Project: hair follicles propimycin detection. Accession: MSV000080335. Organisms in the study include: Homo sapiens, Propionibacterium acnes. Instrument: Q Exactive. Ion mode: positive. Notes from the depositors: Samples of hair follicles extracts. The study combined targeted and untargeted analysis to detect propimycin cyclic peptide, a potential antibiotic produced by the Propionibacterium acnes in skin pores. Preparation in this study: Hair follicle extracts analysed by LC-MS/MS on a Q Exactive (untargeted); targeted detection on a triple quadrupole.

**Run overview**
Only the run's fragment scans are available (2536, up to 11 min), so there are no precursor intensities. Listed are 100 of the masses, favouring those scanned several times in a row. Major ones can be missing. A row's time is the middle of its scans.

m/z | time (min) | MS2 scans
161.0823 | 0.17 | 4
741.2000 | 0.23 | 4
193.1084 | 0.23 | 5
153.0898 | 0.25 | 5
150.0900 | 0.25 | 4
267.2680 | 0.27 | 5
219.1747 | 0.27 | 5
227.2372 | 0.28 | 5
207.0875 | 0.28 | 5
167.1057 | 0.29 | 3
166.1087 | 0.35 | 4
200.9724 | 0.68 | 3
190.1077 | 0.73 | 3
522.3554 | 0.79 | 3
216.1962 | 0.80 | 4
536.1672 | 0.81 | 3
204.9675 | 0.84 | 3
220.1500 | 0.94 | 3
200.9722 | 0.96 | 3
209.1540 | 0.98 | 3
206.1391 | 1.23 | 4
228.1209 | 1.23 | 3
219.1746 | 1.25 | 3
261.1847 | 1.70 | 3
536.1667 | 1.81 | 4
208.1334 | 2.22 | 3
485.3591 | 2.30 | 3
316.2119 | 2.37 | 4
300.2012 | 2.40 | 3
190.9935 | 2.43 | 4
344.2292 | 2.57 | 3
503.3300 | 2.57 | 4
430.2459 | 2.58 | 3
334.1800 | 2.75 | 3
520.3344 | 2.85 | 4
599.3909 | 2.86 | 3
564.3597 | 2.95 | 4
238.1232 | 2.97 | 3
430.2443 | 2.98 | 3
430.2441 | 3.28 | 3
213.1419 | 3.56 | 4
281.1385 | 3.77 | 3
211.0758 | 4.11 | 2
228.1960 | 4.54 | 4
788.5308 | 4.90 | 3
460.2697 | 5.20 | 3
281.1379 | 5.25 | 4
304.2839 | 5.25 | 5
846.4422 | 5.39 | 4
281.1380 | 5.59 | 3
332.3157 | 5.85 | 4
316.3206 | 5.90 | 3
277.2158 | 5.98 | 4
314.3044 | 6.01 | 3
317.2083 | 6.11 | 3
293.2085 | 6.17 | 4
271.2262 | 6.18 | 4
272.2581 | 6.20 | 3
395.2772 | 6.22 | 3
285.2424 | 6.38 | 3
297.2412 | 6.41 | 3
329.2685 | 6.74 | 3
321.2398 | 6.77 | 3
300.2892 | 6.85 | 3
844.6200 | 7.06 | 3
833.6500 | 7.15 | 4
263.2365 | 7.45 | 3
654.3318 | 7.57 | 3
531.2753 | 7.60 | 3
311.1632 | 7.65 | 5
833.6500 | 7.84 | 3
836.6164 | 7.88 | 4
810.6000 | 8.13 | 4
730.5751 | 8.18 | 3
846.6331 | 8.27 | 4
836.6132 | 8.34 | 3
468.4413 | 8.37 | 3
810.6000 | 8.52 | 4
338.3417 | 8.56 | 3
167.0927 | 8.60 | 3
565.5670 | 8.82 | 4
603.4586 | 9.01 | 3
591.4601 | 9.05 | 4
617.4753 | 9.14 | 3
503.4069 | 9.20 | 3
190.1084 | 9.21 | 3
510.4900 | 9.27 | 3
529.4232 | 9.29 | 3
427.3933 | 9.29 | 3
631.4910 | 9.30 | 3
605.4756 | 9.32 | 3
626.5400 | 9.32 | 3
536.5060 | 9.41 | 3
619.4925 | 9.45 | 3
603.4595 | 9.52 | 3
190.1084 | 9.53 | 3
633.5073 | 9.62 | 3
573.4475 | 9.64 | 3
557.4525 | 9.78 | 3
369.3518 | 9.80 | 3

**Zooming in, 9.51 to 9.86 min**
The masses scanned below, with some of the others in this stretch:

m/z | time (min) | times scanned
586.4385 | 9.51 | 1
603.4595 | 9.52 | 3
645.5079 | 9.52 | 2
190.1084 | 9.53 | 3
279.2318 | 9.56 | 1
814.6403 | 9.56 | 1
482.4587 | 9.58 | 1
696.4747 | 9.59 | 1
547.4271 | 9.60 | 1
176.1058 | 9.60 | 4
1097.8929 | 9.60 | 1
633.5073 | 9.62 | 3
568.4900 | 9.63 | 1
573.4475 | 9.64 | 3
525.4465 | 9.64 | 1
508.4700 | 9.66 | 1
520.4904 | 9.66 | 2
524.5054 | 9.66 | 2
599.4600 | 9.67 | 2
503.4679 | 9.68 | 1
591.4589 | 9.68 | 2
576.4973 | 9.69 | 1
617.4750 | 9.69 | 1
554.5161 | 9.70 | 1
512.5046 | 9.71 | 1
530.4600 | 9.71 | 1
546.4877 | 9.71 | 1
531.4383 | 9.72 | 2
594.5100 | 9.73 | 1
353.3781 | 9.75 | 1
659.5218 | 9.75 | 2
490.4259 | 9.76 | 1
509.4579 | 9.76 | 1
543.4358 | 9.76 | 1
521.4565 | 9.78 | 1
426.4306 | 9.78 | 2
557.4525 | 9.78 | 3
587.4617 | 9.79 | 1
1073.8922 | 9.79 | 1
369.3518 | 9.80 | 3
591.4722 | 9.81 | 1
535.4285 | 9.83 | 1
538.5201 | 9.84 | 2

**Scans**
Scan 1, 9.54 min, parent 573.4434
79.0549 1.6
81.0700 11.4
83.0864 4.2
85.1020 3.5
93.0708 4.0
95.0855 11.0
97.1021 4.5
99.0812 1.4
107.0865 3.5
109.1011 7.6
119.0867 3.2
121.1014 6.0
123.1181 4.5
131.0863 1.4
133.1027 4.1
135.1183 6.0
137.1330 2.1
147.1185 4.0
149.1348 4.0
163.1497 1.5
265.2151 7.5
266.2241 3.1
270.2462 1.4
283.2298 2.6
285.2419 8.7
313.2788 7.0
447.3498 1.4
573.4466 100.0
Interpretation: Likely formula C34H62O5 ([M+Na]+, ion C34H62NaO5+). Likely class: Glycerolipids.
Peak formulas, by exact mass:
m/z 79.0549 C6H7+
m/z 81.0700 C6H9+
m/z 83.0864 C6H11+
m/z 85.1020 C6H13+
m/z 93.0708 C7H9+
m/z 95.0855 C7H11+
m/z 97.1021 C7H13+
m/z 99.0812 C6H11O+
m/z 107.0865 C8H11+
m/z 109.1011 C8H13+
m/z 131.0863 C10H11+
m/z 137.1330 C10H17+
m/z 285.2419 C17H33O3+
m/z 447.3498 C28H47O4+
m/z 573.4466 C34H62NaO5+ (precursor)

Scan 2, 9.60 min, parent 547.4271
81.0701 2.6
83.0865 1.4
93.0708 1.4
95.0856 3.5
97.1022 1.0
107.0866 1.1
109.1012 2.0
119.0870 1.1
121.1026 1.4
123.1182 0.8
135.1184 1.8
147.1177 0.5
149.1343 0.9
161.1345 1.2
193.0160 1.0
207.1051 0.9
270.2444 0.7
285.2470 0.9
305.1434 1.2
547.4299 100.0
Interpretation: By mass alone: 147.1177 C11H15+, 109.1012 C8H13+, 107.0866 C8H11+, 97.1022 C7H13+, 95.0856 C7H11+, 93.0708 C7H9+, 83.0865 C6H11+, 81.0701 C6H9+. No formula scored well. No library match.

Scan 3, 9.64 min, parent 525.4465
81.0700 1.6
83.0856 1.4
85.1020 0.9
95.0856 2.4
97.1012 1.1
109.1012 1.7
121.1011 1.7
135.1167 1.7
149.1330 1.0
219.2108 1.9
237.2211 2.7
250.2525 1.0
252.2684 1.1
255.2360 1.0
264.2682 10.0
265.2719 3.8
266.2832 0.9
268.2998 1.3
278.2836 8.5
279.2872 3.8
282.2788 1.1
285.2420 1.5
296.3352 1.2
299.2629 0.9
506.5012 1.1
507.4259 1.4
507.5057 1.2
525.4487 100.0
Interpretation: By mass alone: 149.1330 C11H17+, 135.1167 C10H15+, 109.1012 C8H13+, 97.1012 C7H13+, 95.0856 C7H11+, 85.1020 C6H13+, 83.0856 C6H11+, 81.0700 C6H9+. No formula scored well. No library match.

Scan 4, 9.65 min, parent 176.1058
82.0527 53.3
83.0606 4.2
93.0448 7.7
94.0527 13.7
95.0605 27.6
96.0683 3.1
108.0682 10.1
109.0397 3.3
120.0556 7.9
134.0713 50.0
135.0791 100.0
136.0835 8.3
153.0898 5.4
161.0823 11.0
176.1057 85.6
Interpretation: No formula scored well. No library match.

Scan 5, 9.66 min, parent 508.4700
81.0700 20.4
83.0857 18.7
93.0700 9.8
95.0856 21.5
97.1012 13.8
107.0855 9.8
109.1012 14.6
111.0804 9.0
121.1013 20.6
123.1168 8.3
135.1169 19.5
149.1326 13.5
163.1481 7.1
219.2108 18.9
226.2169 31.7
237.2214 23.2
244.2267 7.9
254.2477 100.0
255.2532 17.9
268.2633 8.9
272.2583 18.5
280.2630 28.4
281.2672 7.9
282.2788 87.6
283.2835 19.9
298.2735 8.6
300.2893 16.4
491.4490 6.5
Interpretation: By mass alone: 163.1481 C12H19+, 149.1326 C11H17+, 135.1169 C10H15+, 109.1012 C8H13+, 107.0855 C8H11+, 97.1012 C7H13+, 95.0856 C7H11+, 93.0700 C7H9+, 83.0857 C6H11+, 81.0700 C6H9+. Ranked ion formulas (unconfirmed): C32H62NO3+, score 0.31. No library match.

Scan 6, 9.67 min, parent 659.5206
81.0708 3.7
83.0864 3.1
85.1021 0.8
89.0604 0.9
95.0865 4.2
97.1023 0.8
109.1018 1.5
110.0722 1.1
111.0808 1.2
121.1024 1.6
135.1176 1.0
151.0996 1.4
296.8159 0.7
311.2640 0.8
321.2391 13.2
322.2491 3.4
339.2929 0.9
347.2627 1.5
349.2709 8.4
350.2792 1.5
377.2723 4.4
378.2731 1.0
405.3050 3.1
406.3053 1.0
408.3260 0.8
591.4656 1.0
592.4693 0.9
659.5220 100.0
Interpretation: Likely formula C39H72O6 ([M+Na]+, ion C39H72NaO6+). This scan alone may not settle the call.
Ranked candidates for C39H72O6 [M+Na]+:
CCCCCCC(O)CC=CCCCCCCCC(=O)OCCCOC(=O)CCCCCCCC=CCC(O)CCCCCC 0.09
CCCCCCCCC1OC1CCCCCCCC(=O)OCC(C)OC(=O)CCCCCCCC1OC1CCCCCCCC 0.04
something else 0.87
Peak formulas, by exact mass:
m/z 81.0708 C6H9+
m/z 83.0864 C6H11+
m/z 85.1021 C6H13+
m/z 95.0865 C7H11+
m/z 109.1018 C8H13+
m/z 111.0808 C7H11O+
m/z 135.1176 C10H15+
m/z 321.2391 C18H34NaO3+
m/z 349.2709 C20H38NaO3+
m/z 659.5220 C39H72NaO6+ (precursor)

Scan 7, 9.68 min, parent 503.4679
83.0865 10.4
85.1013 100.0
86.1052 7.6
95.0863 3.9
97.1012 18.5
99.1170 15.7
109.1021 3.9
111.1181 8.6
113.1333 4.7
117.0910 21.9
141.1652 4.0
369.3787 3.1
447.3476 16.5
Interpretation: Ranked ion formulas (unconfirmed): C30H63O5+, score 0.59. If right, neutral C30H62O5, [M+H]+. Under C30H63O5+: assigned product ions: 117.0910 C6H13O2+, 113.1333 C8H17+, 99.1170 C7H15+, 97.1012 C7H13+, 85.1013 C6H13+, 83.0865 C6H11+. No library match.

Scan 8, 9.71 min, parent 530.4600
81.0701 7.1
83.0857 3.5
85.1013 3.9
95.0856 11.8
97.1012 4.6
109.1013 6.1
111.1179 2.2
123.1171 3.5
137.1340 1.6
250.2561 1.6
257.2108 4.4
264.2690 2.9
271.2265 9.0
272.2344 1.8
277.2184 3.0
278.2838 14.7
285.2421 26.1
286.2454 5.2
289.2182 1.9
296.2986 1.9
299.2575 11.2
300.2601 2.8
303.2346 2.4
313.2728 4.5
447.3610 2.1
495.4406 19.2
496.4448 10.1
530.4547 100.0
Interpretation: By mass alone: 111.1179 C8H15+, 109.1013 C8H13+, 97.1012 C7H13+, 95.0856 C7H11+, 85.1013 C6H13+, 83.0857 C6H11+, 81.0701 C6H9+. Ranked ion formulas (unconfirmed): C34H60NO3+, score 0.15. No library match.

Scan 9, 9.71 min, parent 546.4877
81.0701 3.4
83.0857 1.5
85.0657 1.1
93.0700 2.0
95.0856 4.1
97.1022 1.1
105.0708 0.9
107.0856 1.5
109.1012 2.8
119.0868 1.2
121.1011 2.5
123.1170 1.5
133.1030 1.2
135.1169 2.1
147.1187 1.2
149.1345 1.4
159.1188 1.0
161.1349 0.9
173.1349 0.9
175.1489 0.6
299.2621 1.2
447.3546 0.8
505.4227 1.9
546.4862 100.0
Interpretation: Tentative composition C33H65NNaO3+. Another ion of the same compound would help confirm this.
Peak formulas, by exact mass:
m/z 81.0701 C6H9+
m/z 83.0857 C6H11+
m/z 85.0657 C5H9O+
m/z 93.0700 C7H9+
m/z 95.0856 C7H11+
m/z 97.1022 C7H13+
m/z 105.0708 C8H9+
m/z 107.0856 C8H11+
m/z 109.1012 C8H13+
m/z 135.1169 C10H15+
m/z 175.1489 C13H19+
m/z 546.4862 C33H65NNaO3+ (precursor)

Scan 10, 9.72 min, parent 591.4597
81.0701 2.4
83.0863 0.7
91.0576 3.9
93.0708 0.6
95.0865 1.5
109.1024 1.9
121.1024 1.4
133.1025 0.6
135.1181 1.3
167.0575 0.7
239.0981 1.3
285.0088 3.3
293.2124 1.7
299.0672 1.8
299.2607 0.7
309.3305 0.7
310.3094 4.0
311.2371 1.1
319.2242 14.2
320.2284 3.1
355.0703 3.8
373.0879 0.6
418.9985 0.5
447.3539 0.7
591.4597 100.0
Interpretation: Tentative composition C34H64NaO6+. This scan alone may not settle the call.

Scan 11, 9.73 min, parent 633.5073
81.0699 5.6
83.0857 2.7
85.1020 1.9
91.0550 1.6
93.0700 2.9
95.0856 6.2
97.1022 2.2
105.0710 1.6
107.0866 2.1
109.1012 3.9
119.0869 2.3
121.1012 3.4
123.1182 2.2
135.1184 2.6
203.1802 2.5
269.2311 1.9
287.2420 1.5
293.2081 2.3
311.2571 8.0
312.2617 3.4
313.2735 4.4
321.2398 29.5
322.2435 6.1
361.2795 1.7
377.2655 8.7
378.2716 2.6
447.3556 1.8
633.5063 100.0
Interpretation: Likely formula C37H70O6 ([M+Na]+, ion C37H70NaO6+). Likely class: Glycerolipids.
Peak formulas, by exact mass:
m/z 81.0699 C6H9+
m/z 83.0857 C6H11+
m/z 85.1020 C6H13+
m/z 91.0550 C7H7+
m/z 93.0700 C7H9+
m/z 95.0856 C7H11+
m/z 97.1022 C7H13+
m/z 105.0710 C8H9+
m/z 107.0866 C8H11+
m/z 109.1012 C8H13+
m/z 203.1802 C15H23+
m/z 293.2081 C16H30NaO3+
m/z 313.2735 C19H37O3+
m/z 321.2398 C18H34NaO3+
m/z 377.2655 C21H38NaO4+
m/z 633.5063 C37H70NaO6+ (precursor)

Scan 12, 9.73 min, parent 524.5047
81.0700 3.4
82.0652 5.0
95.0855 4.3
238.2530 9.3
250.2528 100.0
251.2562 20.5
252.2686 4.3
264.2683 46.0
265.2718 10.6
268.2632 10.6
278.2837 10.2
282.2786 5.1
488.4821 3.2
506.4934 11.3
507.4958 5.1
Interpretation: Level 3: Cer 33:1;O2 | C33H65NO3 | [M+H]+.
Peak formulas, by exact mass:
m/z 82.0652 C5H8N+
m/z 95.0855 C7H11+
m/z 238.2530 C16H32N+
m/z 250.2528 C17H32N+
m/z 252.2686 C17H34N+
m/z 264.2683 C18H34N+
m/z 268.2632 C17H34NO+
m/z 278.2837 C19H36N+
m/z 282.2786 C18H36NO+
m/z 506.4934 C33H64NO2+ (H2O lost)

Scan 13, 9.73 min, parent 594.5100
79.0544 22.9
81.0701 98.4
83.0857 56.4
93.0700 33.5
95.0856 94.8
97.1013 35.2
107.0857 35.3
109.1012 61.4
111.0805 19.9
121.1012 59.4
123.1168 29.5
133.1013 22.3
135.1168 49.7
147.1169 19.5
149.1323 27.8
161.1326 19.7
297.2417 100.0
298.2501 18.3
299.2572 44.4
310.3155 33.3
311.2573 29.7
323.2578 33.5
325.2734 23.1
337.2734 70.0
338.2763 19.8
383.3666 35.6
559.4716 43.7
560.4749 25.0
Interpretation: Lipid: DG 33:3 (C36H64O5, [M+NH4]+). Sum composition; the individual chains are not resolved.
Peak formulas, by exact mass:
m/z 79.0544 C6H7+
m/z 81.0701 C6H9+
m/z 83.0857 C6H11+
m/z 93.0700 C7H9+
m/z 95.0856 C7H11+
m/z 97.1013 C7H13+
m/z 107.0857 C8H11+
m/z 109.1012 C8H13+
m/z 111.0805 C7H11O+
m/z 133.1013 C10H13+
m/z 135.1168 C10H15+
m/z 147.1169 C11H15+
m/z 149.1323 C11H17+
m/z 161.1326 C12H17+
m/z 297.2417 C18H33O3+
m/z 299.2572 C18H35O3+
m/z 311.2573 C19H35O3+
m/z 323.2578 C20H35O3+
m/z 325.2734 C20H37O3+
m/z 337.2734 C21H37O3+
m/z 559.4716 C36H63O4+ (H2O + NH3 lost)

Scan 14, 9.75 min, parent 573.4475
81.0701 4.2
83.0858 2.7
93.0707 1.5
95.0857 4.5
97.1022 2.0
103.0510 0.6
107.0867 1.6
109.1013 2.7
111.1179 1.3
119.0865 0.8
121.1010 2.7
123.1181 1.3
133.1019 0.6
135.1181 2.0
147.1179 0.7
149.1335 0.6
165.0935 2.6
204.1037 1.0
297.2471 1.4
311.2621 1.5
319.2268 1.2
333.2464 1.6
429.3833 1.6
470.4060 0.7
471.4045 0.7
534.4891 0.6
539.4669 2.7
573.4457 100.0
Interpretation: Likely formula C34H62O5 ([M+Na]+, ion C34H62NaO5+). Likely class: Glycerolipids.
Peak formulas, by exact mass:
m/z 81.0701 C6H9+
m/z 83.0858 C6H11+
m/z 93.0707 C7H9+
m/z 95.0857 C7H11+
m/z 97.1022 C7H13+
m/z 109.1013 C8H13+
m/z 111.1179 C8H15+
m/z 119.0865 C9H11+
m/z 133.1019 C10H13+
m/z 147.1179 C11H15+
m/z 149.1335 C11H17+
m/z 319.2268 C20H31O3+
m/z 471.4045 C28H55O5+
m/z 573.4457 C34H62NaO5+ (precursor)

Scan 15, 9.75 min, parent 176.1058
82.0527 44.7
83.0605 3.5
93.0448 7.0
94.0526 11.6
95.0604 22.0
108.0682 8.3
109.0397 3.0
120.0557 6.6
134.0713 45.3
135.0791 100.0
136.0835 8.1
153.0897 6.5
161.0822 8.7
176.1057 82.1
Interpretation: No formula scored well. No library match.

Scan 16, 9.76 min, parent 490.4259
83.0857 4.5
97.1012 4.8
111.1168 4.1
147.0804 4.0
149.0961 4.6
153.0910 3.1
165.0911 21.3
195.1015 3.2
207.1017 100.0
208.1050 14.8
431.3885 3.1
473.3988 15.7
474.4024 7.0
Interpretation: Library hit: alpha-TOCHOPHERYL ACETATE; C31H52O3; [M+NH4]+; CC(=O)Oc1c(C)c(C)c2c(c1C)CCC(C)(CCCC(C)CCCC(C)CCCC(C)C)O2. The spectrum does not place double bonds or branches. (Prenol lipids).
Peak formulas, by exact mass:
m/z 83.0857 C6H11+
m/z 97.1012 C7H13+
m/z 111.1168 C8H15+
m/z 147.0804 C10H11O+
m/z 149.0961 C10H13O+
m/z 153.0910 C9H13O2+
m/z 165.0911 C10H13O2+
m/z 195.1015 C11H15O3+
m/z 207.1017 C12H15O3+
m/z 431.3885 C29H51O2+ (C2H5NO lost)

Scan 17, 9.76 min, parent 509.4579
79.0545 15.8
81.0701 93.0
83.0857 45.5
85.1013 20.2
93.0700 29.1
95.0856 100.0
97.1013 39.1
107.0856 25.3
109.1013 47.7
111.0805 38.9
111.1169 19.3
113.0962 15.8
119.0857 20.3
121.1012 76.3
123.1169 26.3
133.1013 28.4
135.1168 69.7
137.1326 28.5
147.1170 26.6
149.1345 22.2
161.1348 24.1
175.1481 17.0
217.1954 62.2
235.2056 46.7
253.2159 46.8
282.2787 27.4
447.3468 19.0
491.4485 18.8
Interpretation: Tentative composition C32H61O4+.
Peak formulas, by exact mass:
m/z 79.0545 C6H7+
m/z 81.0701 C6H9+
m/z 83.0857 C6H11+
m/z 85.1013 C6H13+
m/z 93.0700 C7H9+
m/z 95.0856 C7H11+
m/z 97.1013 C7H13+
m/z 107.0856 C8H11+
m/z 109.1013 C8H13+
m/z 111.0805 C7H11O+
m/z 111.1169 C8H15+
m/z 113.0962 C7H13O+
m/z 119.0857 C9H11+
m/z 133.1013 C10H13+
m/z 135.1168 C10H15+
m/z 137.1326 C10H17+
m/z 147.1170 C11H15+
m/z 175.1481 C13H19+
m/z 217.1954 C16H25+
m/z 235.2056 C16H27O+
m/z 253.2159 C16H29O2+
m/z 491.4485 C32H59O3+ (H2O lost)

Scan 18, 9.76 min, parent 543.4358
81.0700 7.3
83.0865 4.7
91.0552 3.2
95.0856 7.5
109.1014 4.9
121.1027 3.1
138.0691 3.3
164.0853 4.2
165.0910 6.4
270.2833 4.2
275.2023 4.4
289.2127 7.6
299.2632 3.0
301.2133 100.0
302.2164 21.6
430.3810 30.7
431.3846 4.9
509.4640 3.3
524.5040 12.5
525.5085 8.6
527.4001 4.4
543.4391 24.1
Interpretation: By mass alone: 95.0856 C7H11+, 81.0700 C6H9+. Ranked ion formulas (unconfirmed): C30H59N2O6+, score 0.20. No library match.

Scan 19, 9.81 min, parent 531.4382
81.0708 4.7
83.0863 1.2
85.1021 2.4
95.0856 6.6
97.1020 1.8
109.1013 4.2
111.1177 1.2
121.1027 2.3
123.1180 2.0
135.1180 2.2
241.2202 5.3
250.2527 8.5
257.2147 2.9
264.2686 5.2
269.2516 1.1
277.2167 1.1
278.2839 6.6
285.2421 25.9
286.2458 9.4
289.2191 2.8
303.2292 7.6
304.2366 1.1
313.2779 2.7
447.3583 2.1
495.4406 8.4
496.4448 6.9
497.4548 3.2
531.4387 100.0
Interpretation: By mass alone: 135.1180 C10H15+, 109.1013 C8H13+, 97.1020 C7H13+, 95.0856 C7H11+, 85.1021 C6H13+, 81.0708 C6H9+. No formula scored well. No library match.

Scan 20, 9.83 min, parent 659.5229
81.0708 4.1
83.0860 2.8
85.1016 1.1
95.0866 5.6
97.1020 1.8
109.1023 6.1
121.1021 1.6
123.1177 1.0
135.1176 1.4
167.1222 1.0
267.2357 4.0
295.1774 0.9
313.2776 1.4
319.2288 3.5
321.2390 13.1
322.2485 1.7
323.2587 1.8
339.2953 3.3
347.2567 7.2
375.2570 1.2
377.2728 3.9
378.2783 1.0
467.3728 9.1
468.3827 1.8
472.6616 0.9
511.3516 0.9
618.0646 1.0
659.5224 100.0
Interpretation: Tentative composition C39H72NaO6+.
Ranked candidates for C39H72O6 [M+Na]+:
CCCCCCCCC1OC1CCCCCCCC(=O)OCC(C)OC(=O)CCCCCCCC1OC1CCCCCCCC 0.10
CCCCCCCCC=CCCCCCCCC(=O)OCC(COO)OC(=O)CCCCCCCC=CCCCCCCCC 0.06
something else 0.84
Peak formulas, by exact mass:
m/z 81.0708 C6H9+
m/z 83.0860 C6H11+
m/z 85.1016 C6H13+
m/z 95.0866 C7H11+
m/z 97.1020 C7H13+
m/z 135.1176 C10H15+
m/z 319.2288 C20H31O3+
m/z 321.2390 C18H34NaO3+
m/z 323.2587 C20H35O3+
m/z 659.5224 C39H72NaO6+ (precursor)

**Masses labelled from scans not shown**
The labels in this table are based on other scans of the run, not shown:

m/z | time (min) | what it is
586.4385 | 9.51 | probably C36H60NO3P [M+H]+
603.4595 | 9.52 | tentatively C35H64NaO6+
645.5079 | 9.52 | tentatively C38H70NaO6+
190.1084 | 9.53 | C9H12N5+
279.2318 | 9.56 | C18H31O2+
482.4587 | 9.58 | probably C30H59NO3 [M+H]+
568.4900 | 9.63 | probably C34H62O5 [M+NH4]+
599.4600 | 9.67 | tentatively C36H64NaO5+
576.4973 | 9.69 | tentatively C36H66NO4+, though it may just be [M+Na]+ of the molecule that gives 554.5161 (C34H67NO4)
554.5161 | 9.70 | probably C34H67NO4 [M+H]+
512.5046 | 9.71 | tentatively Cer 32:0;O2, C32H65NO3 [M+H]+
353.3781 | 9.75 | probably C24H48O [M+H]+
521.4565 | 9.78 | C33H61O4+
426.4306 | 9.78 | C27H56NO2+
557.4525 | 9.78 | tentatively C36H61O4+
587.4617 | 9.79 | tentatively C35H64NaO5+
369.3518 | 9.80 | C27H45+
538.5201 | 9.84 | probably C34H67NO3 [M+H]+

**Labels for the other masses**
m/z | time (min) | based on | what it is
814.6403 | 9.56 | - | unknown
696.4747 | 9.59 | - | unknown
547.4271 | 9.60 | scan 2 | unknown
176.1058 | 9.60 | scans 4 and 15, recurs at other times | unknown (perhaps background, or a peak's tail)
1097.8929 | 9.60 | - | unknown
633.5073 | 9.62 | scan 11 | probably C37H70O6 [M+Na]+
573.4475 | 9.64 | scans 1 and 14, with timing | probably [M+Na]+ of the molecule that gives 568.4900 (C34H62O5)
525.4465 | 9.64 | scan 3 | unknown
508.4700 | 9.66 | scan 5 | unknown
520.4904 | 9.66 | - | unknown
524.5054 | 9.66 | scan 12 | Cer 33:1;O2, C33H65NO3 [M+H]+
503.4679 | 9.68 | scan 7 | unknown
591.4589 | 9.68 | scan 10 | tentatively C34H64NaO6+
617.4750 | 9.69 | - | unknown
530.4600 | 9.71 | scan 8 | unknown
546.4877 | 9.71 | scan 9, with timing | probably [M+Na]+ of the molecule that gives 524.5054 (Cer 33:1;O2)
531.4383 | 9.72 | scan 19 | unknown
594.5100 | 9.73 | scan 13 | DG 33:3, C36H64O5 [M+NH4]+
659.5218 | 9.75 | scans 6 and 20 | probably C39H72O6 [M+Na]+
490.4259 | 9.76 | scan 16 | putatively alpha-TOCHOPHERYL ACETATE or an isomer, C31H52O3 [M+NH4]+
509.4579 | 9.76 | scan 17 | tentatively C32H61O4+
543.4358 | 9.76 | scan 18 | unknown
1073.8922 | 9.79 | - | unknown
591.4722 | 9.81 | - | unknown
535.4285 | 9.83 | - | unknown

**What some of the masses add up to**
- At 9.63 min, 2 masses probably come from one molecule, C34H62O5: 568.4900 [M+NH4]+ and 573.4475 [M+Na]+.
- At 9.66 min, 2 masses probably come from one molecule, Cer 33:1;O2 (C33H65NO3): 524.5054 [M+H]+ and 546.4877 [M+Na]+.